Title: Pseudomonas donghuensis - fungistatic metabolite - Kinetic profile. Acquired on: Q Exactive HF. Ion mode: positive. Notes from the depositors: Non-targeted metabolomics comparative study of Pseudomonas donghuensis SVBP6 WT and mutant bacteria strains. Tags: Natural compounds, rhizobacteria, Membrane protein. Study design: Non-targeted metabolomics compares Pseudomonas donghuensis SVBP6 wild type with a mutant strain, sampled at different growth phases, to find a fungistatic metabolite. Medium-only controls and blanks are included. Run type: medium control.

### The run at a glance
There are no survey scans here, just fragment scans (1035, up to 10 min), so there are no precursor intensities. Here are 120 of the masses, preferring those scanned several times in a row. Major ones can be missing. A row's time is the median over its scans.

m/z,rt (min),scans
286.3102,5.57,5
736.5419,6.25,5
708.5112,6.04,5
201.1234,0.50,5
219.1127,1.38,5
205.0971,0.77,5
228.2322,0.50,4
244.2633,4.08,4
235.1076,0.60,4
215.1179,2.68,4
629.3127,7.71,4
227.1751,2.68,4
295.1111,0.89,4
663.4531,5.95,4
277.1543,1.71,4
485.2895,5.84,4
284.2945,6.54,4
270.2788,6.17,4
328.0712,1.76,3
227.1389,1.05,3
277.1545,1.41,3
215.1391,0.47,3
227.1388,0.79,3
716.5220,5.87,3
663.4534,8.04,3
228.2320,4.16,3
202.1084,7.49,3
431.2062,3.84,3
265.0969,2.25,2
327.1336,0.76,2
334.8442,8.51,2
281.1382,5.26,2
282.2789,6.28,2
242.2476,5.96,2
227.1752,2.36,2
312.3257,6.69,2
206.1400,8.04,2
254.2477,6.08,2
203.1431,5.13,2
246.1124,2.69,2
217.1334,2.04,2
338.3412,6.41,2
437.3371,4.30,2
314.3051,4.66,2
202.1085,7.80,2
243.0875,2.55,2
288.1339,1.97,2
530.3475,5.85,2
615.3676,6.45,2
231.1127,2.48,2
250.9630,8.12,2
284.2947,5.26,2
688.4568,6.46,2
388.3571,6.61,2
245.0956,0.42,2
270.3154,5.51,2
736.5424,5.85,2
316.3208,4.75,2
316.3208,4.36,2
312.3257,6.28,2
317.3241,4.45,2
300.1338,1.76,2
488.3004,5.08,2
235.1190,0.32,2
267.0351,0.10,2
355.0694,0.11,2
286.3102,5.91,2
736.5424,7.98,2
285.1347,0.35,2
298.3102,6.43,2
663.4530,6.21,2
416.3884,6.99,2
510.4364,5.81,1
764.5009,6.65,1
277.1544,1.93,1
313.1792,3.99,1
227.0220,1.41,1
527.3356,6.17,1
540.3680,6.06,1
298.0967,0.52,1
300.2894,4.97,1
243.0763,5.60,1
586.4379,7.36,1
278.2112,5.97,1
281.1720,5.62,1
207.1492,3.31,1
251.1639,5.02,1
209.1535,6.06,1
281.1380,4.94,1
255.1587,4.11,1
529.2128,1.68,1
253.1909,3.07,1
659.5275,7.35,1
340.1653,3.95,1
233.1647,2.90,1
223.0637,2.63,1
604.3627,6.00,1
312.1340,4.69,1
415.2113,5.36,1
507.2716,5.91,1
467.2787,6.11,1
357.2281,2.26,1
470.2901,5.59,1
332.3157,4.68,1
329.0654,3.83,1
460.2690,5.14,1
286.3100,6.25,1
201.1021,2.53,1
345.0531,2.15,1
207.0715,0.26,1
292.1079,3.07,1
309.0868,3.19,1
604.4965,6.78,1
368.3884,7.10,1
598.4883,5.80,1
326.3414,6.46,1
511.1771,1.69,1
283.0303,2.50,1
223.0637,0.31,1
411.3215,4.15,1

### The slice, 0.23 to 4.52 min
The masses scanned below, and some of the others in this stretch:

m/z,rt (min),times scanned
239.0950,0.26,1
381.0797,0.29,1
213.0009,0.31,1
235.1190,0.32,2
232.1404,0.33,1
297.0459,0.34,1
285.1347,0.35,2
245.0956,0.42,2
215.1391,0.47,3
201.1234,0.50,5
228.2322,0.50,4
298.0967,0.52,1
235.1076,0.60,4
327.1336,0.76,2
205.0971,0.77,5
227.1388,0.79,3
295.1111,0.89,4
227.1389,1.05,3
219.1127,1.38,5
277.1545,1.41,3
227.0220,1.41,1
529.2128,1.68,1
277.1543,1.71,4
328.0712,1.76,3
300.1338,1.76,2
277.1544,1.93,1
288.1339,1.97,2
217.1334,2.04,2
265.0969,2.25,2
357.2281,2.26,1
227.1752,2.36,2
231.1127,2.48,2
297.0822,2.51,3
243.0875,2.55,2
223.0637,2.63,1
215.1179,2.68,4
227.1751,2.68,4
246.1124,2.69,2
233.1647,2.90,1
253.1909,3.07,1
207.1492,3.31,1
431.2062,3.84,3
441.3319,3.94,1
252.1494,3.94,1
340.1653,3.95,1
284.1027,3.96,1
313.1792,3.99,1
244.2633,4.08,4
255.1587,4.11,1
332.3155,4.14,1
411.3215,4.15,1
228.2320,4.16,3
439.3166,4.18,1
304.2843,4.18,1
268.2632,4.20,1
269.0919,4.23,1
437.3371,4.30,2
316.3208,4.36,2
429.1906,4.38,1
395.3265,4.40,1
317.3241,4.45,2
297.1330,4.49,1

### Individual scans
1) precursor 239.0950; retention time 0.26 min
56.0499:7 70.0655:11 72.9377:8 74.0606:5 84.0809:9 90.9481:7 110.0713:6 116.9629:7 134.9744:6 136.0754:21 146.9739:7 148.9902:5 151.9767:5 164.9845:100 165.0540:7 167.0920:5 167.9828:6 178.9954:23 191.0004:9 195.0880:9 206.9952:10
Small ions: 136.0754 C8H10NO+, 110.0713 C5H8N3+, 84.0809 C5H10N+, 74.0606 C3H8NO+, 70.0655 C4H8N+, 56.0499 C3H6N+. Possible markers: 136.0754 (tyrosine immonium).

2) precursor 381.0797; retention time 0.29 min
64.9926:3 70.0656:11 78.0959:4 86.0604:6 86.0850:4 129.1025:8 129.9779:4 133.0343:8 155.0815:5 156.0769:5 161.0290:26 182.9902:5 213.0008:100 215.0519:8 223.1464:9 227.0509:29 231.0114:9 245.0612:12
Small ions: 156.0769 C6H10N3O2+, 129.1025 C6H13N2O+, 86.0604 C4H8NO+, 70.0656 C4H8N+. Tentative formulas, best first: C14H17N6O3S2+ 0.49.

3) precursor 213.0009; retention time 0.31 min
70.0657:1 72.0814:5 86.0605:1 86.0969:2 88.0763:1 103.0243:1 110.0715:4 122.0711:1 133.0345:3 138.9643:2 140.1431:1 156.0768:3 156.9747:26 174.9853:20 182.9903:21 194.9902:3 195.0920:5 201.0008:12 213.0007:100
Neutral losses: H2O to 194.9902, CH2O to 182.9903, HPO3 to 133.0345.

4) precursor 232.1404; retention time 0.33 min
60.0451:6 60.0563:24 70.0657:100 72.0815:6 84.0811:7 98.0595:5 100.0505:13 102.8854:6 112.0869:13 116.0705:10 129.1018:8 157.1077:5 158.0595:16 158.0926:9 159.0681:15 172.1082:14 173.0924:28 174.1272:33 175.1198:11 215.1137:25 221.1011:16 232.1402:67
Tentatively Gly-Arg, N=C(N)NCCCC(NC(=O)CN)C(=O)O or a related isomer (C8H17N5O3, [M+H]+). (p = 0.61). Class: Carboxylic acids and derivatives.
Peak assignments: 232.1402 C8H18N5O3+ precursor | 215.1137 C8H15N4O3+ (loss of NH3) | 175.1198 C6H15N4O2+ (loss of C2H3NO) | 173.0924 C7H13N2O3+ (loss of CH5N3) | 172.1082 C7H14N3O2+ (loss of CH4N2O) | 158.0926 C6H12N3O2+ (loss of C2H6N2O) | 157.1077 C6H13N4O+ (loss of C2H5NO2) | 129.1018 C6H13N2O+ | 116.0705 C5H10NO2+ | 112.0869 C5H10N3+ | 100.0505 C3H6N3O+ | 98.0595 C5H8NO+ | 84.0811 C5H10N+ | 72.0815 C4H10N+ | 70.0657 C4H8N+ | 60.0451 C2H6NO+

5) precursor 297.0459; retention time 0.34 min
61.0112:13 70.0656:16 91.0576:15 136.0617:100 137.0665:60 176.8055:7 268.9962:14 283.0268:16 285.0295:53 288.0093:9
Small ions: 70.0656 C4H8N+. Possible markers: 70.0656 (proline immonium).

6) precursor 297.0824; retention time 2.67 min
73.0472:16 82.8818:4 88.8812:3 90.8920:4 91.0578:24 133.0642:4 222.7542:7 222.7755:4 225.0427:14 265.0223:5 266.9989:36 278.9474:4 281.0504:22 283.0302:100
Likely iron adduct ion: FeC10H25O4S+. (p = 0.68)

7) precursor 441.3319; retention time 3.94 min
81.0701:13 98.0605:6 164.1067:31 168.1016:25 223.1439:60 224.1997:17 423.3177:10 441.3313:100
Tentative composition C24H45N2O5+. (p = 0.65).
Peak assignments: 441.3313 C24H45N2O5+ precursor | 223.1439 C12H19N2O2+ | 168.1016 C9H14NO2+ | 164.1067 C10H14NO+ | 98.0605 C5H8NO+ | 81.0701 C6H9+

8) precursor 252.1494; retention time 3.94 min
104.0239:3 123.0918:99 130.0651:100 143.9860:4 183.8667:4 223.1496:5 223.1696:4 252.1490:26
C16H18N3+; most likely C16H17N3 as [M+H]+. No structure assigned. (p = 0.99). Class: Indoles and derivatives.
Peak assignments: 252.1490 C16H18N3+ precursor | 130.0651 C9H8N+ | 123.0918 C7H11N2+

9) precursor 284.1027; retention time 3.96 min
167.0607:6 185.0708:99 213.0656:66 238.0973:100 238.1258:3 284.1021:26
C15H14N3O3+; most likely C15H13N3O3 as [M+H]+. No structure assigned. (p = 1.00).
Possible structures for C15H13N3O3 [M+H]+ (probability): 2-(9H-pyrido[3,4-b]indole-3-carbonylamino)propanoic acid, CC(NC(=O)c1cc2c(cn1)[nH]c1ccccc12)C(=O)O (0.29) | CC(NC(=O)c1nccc2c1[nH]c1ccccc12)C(=O)O (in silico) (0.15) | not listed (0.56)
Peak assignments: 284.1021 C15H14N3O3+ precursor | 238.0973 C14H12N3O+ (loss of CH2O2) | 213.0656 C12H9N2O2+ (loss of C3H5NO) | 185.0708 C11H9N2O+ (loss of C4H5NO2) | 167.0607 C11H7N2+

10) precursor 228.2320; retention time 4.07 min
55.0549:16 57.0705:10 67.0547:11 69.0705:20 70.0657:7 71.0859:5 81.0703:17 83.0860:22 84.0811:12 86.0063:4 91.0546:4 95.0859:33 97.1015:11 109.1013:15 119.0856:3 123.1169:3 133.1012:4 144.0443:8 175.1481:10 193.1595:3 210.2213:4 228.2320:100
C14H30NO+; most likely C14H29NO as [M+H]+. No structure assigned. (p = 0.81).
Peak assignments: 228.2320 C14H30NO+ precursor | 210.2213 C14H28N+ (loss of H2O) | 123.1169 C9H15+ | 109.1013 C8H13+ | 97.1015 C7H13+ | 95.0859 C7H11+ | 84.0811 C5H10N+ | 83.0860 C6H11+ | 81.0703 C6H9+ | 71.0859 C5H11+ | 70.0657 C4H8N+ | 69.0705 C5H9+ | 67.0547 C5H7+ | 57.0705 C4H9+ | 55.0549 C4H7+

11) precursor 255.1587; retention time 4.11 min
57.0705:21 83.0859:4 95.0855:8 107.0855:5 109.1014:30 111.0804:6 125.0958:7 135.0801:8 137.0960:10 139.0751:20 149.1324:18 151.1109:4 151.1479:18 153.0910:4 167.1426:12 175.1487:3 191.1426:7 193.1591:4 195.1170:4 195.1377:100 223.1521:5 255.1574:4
C14H23O4+; most likely C14H22O4 as [M+H]+. No structure assigned. (p = 0.91).
Peak assignments: 255.1574 C14H23O4+ precursor | 195.1377 C12H19O2+ (loss of C2H4O2) | 193.1591 C13H21O+ (loss of CH2O3) | 191.1426 C13H19O+ (loss of CH2O2 + H2O) | 167.1426 C11H19O+ (loss of C3H4O3) | 153.0910 C9H13O2+ | 151.1479 C11H19+ | 149.1324 C11H17+ | 139.0751 C8H11O2+ | 137.0960 C9H13O+ | 135.0801 C9H11O+ | 125.0958 C8H13O+ | 111.0804 C7H11O+ | 109.1014 C8H13+ | 107.0855 C8H11+ | 95.0855 C7H11+ | 57.0705 C4H9+

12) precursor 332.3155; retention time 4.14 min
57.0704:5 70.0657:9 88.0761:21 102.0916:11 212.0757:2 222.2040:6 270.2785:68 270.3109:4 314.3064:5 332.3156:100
C19H42NO3+; most likely C19H41NO3 as [M+H]+. No structure assigned. (p = 0.91). Class: Organonitrogen compounds.
Possible structures for C19H41NO3 [M+H]+ (probability): CCCCCCCCCCCCCN(CCO)CCOCCO (in silico) (0.20) | not listed (0.80)
Peak assignments: 332.3156 C19H42NO3+ precursor | 314.3064 C19H40NO2+ (loss of H2O) | 270.2785 C17H36NO+ (loss of C2H6O2) | 102.0916 C5H12NO+ | 88.0761 C4H10NO+ | 70.0657 C4H8N+ | 57.0704 C4H9+

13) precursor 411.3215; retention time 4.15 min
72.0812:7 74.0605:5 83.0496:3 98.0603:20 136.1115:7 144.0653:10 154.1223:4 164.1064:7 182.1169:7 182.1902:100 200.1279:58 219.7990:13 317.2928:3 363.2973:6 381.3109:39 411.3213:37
The ion is C23H43N2O4+. (p = 0.97).
Peak assignments: 411.3213 C23H43N2O4+ precursor | 381.3109 C22H41N2O3+ (loss of CH2O) | 200.1279 C10H18NO3+ | 182.1902 C12H24N+ | 182.1169 C10H16NO2+ | 164.1064 C10H14NO+ | 144.0653 C6H10NO3+ | 136.1115 C9H14N+ | 98.0603 C5H8NO+ | 74.0605 C3H8NO+ | 72.0812 C4H10N+

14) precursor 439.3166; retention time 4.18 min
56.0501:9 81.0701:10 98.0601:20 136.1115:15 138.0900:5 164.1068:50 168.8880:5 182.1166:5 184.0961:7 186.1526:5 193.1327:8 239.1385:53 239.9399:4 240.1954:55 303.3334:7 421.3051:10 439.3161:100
The ion is C24H43N2O5+. (p = 0.99).
Peak assignments: 439.3161 C24H43N2O5+ precursor | 421.3051 C24H41N2O4+ (loss of H2O) | 240.1954 C14H26NO2+ | 239.1385 C12H19N2O3+ | 193.1327 C11H17N2O+ | 184.0961 C9H14NO3+ | 164.1068 C10H14NO+ | 136.1115 C9H14N+ | 98.0601 C5H8NO+ | 81.0701 C6H9+ | 56.0501 C3H6N+

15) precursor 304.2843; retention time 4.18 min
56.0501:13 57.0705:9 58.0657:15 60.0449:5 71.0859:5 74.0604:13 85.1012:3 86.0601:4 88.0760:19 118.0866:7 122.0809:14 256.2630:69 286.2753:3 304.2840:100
The ion is C17H38NO3+. (p = 0.98). Class: Organonitrogen compounds.
Peak assignments: 304.2840 C17H38NO3+ precursor | 256.2630 C16H34NO+ (loss of CH4O2) | 122.0809 C4H12NO3+ | 118.0866 C5H12NO2+ | 88.0760 C4H10NO+ | 86.0601 C4H8NO+ | 85.1012 C6H13+ | 74.0604 C3H8NO+ | 71.0859 C5H11+ | 60.0449 C2H6NO+ | 58.0657 C3H8N+ | 57.0705 C4H9+ | 56.0501 C3H6N+

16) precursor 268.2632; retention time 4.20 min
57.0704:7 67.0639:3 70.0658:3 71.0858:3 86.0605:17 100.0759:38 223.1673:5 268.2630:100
The ion is C17H34NO+. (p = 1.00).
Peak assignments: 268.2630 C17H34NO+ precursor | 100.0759 C5H10NO+ | 86.0605 C4H8NO+ | 71.0858 C5H11+ | 70.0658 C4H8N+ | 57.0704 C4H9+

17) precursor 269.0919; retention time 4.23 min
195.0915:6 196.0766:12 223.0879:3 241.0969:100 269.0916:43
C15H13N2O3+; most likely C15H12N2O3 as [M+H]+. No structure assigned. (p = 0.96). Class: Harmala alkaloids.
Possible structures for C15H12N2O3 [M+H]+ (probability): CCC(=O)c1nc(C(=O)O)cc2c1[nH]c1ccccc12 (in silico) (0.14) | 1-acetyl-4-methyl-9H-pyrido[3,4-b]indole-3-carboxylic acid, CC(=O)c1nc(C(=O)O)c(C)c2c1[nH]c1ccccc12 (0.11) | CC(=O)c1nc(C(=O)O)cc2c3ccccc3n(C)c12 (in silico) (0.05) | not listed (0.70)
Peak assignments: 269.0916 C15H13N2O3+ precursor | 241.0969 C14H13N2O2+ (loss of CO) | 196.0766 C13H10NO+ (loss of C2H3NO2) | 195.0915 C13H11N2+ (loss of C2H2O3)

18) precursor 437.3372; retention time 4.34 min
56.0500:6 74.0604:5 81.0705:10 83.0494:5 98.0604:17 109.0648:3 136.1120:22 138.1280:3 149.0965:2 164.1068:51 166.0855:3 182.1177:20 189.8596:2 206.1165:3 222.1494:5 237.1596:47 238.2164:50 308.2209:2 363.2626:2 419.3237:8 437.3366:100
C25H45N2O4+; most likely C25H44N2O4 as [M+H]+. No structure assigned. (p = 0.71).
Peak assignments: 437.3366 C25H45N2O4+ precursor | 238.2164 C15H28NO+ | 237.1596 C13H21N2O2+ | 222.1494 C13H20NO2+ | 182.1177 C10H16NO2+ | 166.0855 C9H12NO2+ | 164.1068 C10H14NO+ | 149.0965 C10H13O+ | 138.1280 C9H16N+ | 136.1120 C9H14N+ | 109.0648 C7H9O+ | 98.0604 C5H8NO+ | 83.0494 C5H7O+ | 81.0705 C6H9+ | 74.0604 C3H8NO+ | 56.0500 C3H6N+

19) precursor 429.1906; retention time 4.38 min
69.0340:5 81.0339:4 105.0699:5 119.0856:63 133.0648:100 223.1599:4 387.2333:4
Tentative composition C24H29O7+. (p = 0.88).
Peak assignments: 133.0648 C9H9O+ | 119.0856 C9H11+ | 105.0699 C8H9+ | 81.0339 C5H5O+ | 69.0340 C4H5O+

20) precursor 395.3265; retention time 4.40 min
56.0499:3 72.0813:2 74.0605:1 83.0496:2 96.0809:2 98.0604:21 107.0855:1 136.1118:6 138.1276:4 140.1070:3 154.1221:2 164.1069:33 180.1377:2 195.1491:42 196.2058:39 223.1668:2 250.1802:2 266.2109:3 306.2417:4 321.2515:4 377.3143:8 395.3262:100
The ion is C23H43N2O3+. (p = 0.98).
Possible structures for C23H42N2O3 [M+H]+ (probability): CN1C(=O)C2(CC(C)(C)N(O)C(C)(C)C2)OC12CCCCCCCCCCC2 (in silico) (0.12) | not listed (0.88)
Peak assignments: 395.3262 C23H43N2O3+ precursor | 266.2109 C16H28NO2+ | 250.1802 C15H24NO2+ | 196.2058 C13H26N+ | 195.1491 C11H19N2O+ | 180.1377 C11H18NO+ | 164.1069 C10H14NO+ | 154.1221 C9H16NO+ | 140.1070 C8H14NO+ | 138.1276 C9H16N+ | 136.1118 C9H14N+ | 98.0604 C5H8NO+ | 96.0809 C6H10N+ | 83.0496 C5H7O+ | 72.0813 C4H10N+ | 56.0499 C3H6N+

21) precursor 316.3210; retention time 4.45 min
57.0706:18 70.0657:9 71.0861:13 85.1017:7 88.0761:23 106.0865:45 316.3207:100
The ion is C19H42NO2+. (p = 1.00).
Peak assignments: 316.3207 C19H42NO2+ precursor | 85.1017 C6H13+ | 71.0861 C5H11+ | 57.0706 C4H9+

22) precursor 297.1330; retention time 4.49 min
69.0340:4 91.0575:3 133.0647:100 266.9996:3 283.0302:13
C15H21O6+; most likely C15H20O6 as [M+H]+. No structure assigned. (p = 0.89).
Peak assignments: 133.0647 C9H9O+

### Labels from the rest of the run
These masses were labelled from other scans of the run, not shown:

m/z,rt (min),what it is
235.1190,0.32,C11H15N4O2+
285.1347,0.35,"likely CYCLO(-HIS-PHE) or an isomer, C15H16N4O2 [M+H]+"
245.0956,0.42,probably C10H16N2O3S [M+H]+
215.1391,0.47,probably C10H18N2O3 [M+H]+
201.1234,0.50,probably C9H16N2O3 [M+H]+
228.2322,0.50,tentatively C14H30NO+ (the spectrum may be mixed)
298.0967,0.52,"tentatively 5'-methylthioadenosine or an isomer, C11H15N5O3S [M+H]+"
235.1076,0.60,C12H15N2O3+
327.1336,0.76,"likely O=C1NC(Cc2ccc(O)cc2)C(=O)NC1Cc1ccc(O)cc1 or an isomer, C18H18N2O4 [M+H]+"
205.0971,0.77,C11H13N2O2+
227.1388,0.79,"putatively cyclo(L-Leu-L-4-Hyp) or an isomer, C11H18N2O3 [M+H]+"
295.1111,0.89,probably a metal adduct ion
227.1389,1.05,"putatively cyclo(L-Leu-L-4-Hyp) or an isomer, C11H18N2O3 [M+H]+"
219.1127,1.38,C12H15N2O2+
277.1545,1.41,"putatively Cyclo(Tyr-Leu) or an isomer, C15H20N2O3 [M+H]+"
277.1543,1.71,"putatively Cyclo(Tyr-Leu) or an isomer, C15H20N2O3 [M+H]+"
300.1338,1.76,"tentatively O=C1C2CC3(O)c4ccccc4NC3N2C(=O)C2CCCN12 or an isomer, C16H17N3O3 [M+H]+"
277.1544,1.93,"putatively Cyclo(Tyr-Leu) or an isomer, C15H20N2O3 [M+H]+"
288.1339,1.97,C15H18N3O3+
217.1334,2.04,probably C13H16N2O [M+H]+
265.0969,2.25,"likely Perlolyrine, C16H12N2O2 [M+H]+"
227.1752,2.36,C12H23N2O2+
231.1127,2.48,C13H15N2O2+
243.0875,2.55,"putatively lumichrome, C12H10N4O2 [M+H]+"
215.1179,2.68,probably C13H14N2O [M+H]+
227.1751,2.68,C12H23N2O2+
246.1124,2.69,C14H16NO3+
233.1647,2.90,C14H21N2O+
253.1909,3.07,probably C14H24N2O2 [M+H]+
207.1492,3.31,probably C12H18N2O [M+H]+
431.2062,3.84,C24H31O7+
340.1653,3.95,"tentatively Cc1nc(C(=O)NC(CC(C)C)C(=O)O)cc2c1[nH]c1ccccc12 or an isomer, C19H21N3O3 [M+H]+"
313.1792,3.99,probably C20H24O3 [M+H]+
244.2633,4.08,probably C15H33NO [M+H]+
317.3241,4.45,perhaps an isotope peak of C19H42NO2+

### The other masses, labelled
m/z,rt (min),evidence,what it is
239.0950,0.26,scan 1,unknown
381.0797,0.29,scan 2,unknown
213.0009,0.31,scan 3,unknown
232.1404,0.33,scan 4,"tentatively Gly-Arg or an isomer, C8H17N5O3 [M+H]+"
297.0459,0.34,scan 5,unknown
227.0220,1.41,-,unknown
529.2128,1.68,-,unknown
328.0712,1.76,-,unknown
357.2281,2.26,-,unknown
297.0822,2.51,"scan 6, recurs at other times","probably an iron adduct ion (perhaps background, or a peak's tail)"
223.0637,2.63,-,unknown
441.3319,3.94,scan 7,tentatively C24H45N2O5+
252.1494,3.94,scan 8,probably C16H17N3 [M+H]+
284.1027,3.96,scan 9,probably C15H13N3O3 [M+H]+
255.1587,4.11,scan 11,probably C14H22O4 [M+H]+
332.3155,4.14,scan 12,probably C19H41NO3 [M+H]+
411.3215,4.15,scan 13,C23H43N2O4+
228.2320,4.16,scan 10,probably C14H29NO [M+H]+
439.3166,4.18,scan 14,C24H43N2O5+
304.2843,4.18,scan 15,C17H38NO3+
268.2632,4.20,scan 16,C17H34NO+
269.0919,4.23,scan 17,probably C15H12N2O3 [M+H]+
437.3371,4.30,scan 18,probably C25H44N2O4 [M+H]+
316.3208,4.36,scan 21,C19H42NO2+
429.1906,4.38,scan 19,tentatively C24H29O7+
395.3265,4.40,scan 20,C23H43N2O3+
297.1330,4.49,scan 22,probably C15H20O6 [M+H]+